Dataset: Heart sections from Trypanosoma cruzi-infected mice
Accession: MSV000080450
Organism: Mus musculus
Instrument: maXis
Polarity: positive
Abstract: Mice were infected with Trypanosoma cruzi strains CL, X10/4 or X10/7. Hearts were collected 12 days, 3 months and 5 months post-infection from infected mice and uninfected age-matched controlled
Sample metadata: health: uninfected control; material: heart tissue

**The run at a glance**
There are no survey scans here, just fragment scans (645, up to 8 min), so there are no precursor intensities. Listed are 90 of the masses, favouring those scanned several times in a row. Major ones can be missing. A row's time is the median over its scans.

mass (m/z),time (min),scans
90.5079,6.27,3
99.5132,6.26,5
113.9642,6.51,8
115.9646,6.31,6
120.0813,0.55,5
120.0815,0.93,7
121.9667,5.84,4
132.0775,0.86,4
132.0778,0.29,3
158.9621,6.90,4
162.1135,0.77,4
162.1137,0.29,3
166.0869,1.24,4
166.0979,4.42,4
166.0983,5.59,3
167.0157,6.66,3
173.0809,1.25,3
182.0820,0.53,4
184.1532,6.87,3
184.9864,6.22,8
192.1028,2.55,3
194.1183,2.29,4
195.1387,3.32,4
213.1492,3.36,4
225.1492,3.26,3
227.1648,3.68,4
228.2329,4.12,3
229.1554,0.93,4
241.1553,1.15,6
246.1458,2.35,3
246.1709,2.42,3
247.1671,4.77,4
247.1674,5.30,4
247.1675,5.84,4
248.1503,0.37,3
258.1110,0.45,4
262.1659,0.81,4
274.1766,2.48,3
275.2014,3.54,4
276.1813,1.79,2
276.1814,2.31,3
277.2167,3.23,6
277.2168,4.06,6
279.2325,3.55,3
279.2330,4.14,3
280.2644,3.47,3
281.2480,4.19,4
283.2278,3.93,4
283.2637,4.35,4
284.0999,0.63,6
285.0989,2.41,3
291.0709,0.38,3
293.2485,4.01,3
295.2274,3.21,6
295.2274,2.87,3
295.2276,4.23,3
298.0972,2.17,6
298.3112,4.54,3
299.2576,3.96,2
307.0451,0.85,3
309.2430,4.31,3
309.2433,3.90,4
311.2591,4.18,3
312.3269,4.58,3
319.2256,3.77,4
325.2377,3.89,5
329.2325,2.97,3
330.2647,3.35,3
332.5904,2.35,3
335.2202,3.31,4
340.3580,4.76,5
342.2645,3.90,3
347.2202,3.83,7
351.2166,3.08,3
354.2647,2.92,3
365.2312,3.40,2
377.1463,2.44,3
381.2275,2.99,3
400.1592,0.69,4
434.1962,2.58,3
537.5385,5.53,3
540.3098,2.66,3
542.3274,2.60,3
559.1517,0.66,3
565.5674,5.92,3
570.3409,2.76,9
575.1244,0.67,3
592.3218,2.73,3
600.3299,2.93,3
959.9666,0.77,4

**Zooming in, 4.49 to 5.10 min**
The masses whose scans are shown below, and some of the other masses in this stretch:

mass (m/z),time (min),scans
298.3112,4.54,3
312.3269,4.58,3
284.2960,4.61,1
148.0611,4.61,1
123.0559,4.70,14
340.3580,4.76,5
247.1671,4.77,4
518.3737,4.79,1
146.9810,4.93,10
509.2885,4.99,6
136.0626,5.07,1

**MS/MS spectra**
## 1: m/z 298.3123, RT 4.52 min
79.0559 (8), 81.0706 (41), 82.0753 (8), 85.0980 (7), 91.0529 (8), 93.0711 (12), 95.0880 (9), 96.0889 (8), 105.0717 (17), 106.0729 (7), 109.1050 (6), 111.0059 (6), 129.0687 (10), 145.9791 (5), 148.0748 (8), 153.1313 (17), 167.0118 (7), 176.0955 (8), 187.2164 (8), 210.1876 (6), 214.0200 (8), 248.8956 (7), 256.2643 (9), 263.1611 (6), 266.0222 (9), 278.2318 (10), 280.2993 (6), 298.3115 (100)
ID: Best ion formula, uncertain: C19H40NO+. A better scan would help confirm this.

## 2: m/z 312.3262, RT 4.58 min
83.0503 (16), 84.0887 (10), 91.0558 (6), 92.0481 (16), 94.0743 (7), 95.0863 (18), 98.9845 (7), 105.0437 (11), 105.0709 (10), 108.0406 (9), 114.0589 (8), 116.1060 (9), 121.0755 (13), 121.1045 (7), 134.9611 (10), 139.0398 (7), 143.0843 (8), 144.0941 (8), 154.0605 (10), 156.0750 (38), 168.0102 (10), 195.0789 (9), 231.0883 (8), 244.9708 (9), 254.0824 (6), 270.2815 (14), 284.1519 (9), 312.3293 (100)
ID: Best ion formula, uncertain: C20H42NO+. A better scan would help confirm this.

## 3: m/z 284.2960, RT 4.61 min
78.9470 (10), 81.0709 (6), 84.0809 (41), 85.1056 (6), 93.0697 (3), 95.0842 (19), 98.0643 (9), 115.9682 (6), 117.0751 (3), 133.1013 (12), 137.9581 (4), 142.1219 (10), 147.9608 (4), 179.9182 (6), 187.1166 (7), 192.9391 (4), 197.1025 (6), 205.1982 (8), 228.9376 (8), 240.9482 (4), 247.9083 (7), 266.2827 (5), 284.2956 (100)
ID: C18H38NO+; most likely C18H37NO as [M+H]+. No structure assigned.

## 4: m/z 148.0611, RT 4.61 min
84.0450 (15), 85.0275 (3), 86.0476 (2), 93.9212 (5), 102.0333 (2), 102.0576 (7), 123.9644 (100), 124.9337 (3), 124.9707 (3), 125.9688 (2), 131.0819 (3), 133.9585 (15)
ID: The ion is C5H10NO4+. Some main peaks are unassigned, so the spectrum may be mixed.

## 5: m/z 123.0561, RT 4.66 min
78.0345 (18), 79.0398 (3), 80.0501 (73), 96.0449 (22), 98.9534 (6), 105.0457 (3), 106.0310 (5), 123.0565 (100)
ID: [M+H]+ of C6H6N2O: Nicotinamide, NC(=O)c1cccnc1. Estimated probability 0.90.
Ranked candidates for C6H6N2O [M+H]+:
- Nicotinamide, NC(=O)c1cccnc1: 0.90
- something else: 0.10
Assigned peaks:
- 78.0345 C5H4N+ loss of CH3NO
- 80.0501 C5H6N+ loss of HNCO
- 96.0449 C5H6NO+ loss of HCN
- 105.0457 C6H5N2+ loss of H2O
- 123.0565 C6H7N2O+ (precursor)

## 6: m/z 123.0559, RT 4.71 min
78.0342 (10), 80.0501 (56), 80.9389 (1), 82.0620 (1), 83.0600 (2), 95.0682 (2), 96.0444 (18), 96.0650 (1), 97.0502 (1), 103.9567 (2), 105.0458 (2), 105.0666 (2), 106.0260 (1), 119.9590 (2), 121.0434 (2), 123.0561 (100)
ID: Likely Nicotinamide, NC(=O)c1cccnc1 (C6H6N2O, [M+H]+). Estimated probability 0.89.
Ranked candidates for C6H6N2O [M+H]+:
- Nicotinamide, NC(=O)c1cccnc1: 0.89
- something else: 0.11
Assigned peaks:
- 78.0342 C5H4N+ loss of CH3NO
- 80.0501 C5H6N+ loss of HNCO
- 96.0444 C5H6NO+ loss of HCN
- 123.0561 C6H7N2O+ (precursor)

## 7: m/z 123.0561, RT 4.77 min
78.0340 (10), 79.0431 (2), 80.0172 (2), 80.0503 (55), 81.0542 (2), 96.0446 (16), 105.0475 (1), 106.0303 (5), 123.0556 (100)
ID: [M+H]+ of C6H6N2O: Nicotinamide, NC(=O)c1cccnc1. Estimated probability 0.91.
Ranked candidates for C6H6N2O [M+H]+:
- Nicotinamide, NC(=O)c1cccnc1: 0.91
- something else: 0.09
Assigned peaks:
- 78.0340 C5H4N+ loss of CH3NO
- 80.0503 C5H6N+ loss of HNCO
- 96.0446 C5H6NO+ loss of HCN
- 106.0303 C6H4NO+ loss of NH3
- 123.0556 C6H7N2O+ (precursor)

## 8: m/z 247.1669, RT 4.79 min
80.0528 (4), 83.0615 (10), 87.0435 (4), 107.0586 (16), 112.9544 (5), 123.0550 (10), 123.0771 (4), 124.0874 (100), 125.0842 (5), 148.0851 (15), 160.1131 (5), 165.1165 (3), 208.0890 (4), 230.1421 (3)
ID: The ion is C12H19N6+. A better scan would help confirm this. Estimated probability 0.96.
Assigned peaks:
- 83.0615 C4H7N2+
- 124.0874 C6H10N3+

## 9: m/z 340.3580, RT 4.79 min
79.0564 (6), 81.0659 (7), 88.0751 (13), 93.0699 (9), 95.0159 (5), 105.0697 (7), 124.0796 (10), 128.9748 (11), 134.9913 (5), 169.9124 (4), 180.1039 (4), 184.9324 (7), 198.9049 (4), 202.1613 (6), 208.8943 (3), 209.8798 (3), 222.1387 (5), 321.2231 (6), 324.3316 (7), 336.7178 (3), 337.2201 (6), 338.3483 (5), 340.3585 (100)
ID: Best ion formula, uncertain: C22H46NO+. A better scan would help confirm this.

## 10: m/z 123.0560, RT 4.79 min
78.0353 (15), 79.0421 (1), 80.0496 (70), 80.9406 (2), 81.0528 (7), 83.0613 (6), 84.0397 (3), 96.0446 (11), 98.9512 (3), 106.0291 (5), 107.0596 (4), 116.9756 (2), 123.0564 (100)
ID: Likely Nicotinamide, NC(=O)c1cccnc1 (C6H6N2O, [M+H]+). Estimated probability 0.89.
Ranked candidates for C6H6N2O [M+H]+:
- Nicotinamide, NC(=O)c1cccnc1: 0.89
- something else: 0.11
Assigned peaks:
- 78.0353 C5H4N+ loss of CH3NO
- 80.0496 C5H6N+ loss of HNCO
- 96.0446 C5H6NO+ loss of HCN
- 106.0291 C6H4NO+ loss of NH3
- 123.0564 C6H7N2O+ (precursor)

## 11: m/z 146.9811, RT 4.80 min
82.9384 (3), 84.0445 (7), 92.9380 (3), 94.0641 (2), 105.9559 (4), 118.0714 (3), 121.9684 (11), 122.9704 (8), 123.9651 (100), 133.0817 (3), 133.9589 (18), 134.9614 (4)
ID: Reads as inorganic or metal-containing ion. Estimated probability 0.80.

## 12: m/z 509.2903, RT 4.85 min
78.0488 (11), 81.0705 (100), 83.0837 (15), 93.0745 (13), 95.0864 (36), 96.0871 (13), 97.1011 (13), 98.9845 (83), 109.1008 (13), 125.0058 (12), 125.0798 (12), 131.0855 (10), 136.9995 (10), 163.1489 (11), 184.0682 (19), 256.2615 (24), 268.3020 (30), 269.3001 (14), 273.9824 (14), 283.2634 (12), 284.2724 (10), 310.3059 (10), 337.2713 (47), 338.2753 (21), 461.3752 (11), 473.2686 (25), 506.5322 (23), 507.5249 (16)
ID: Best ion formula, uncertain: C24H46O9P+. Another ion of the same compound would help confirm this. Estimated probability 0.78.
Assigned peaks:
- 81.0705 C6H9+
- 95.0864 C7H11+
- 97.1011 C7H13+
- 98.9845 H4O4P+
- 109.1008 C8H13+
- 131.0855 C10H11+
- 136.9995 C3H6O4P+
- 163.1489 C12H19+
- 283.2634 C18H35O2+
- 337.2713 C21H37O3+
- 473.2686 C24H42O7P+ loss of 2 H2O

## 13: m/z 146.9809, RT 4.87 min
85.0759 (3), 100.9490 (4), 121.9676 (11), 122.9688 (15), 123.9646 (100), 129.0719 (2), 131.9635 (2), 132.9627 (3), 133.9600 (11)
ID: Reads as inorganic or metal-containing ion. Estimated probability 0.80.

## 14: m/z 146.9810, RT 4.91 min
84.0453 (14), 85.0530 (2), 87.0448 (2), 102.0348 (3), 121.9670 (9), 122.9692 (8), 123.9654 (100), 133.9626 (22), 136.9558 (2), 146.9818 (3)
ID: Reads as inorganic or metal-containing ion. Estimated probability 0.80.

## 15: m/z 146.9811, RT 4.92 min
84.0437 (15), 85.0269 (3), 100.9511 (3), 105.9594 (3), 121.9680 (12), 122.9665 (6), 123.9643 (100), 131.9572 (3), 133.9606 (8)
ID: Reads as inorganic or metal-containing ion. Estimated probability 0.80.

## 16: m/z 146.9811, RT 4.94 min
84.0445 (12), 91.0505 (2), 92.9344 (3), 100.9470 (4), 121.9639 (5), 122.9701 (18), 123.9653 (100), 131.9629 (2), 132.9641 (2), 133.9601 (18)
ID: Reads as inorganic or metal-containing ion. Estimated probability 0.80.

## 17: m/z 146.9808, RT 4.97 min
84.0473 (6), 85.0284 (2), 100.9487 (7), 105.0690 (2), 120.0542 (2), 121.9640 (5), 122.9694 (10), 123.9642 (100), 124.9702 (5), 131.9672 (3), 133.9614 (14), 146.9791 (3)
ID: Reads as inorganic or metal-containing ion. Estimated probability 0.80.

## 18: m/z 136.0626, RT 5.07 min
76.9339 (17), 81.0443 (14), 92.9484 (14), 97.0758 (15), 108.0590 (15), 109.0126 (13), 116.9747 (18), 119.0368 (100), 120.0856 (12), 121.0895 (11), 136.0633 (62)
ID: Best ion formula, uncertain: C5H6N5+.

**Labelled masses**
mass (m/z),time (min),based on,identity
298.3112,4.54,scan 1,tentatively C19H40NO+
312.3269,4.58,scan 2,tentatively C20H42NO+
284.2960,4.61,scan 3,probably C18H37NO [M+H]+
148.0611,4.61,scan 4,probably C5H10NO4+ (the spectrum may be mixed)
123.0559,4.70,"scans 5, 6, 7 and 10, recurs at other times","Nicotinamide, C6H6N2O [M+H]+ (perhaps background, or a peak's tail)"
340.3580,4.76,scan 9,tentatively C22H46NO+
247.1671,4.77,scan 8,probably C12H19N6+
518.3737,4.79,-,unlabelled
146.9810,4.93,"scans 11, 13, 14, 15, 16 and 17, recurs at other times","probably an inorganic or metal-containing ion (perhaps background, or a peak's tail)"
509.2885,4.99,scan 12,tentatively C24H46O9P+
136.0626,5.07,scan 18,tentatively C5H6N5+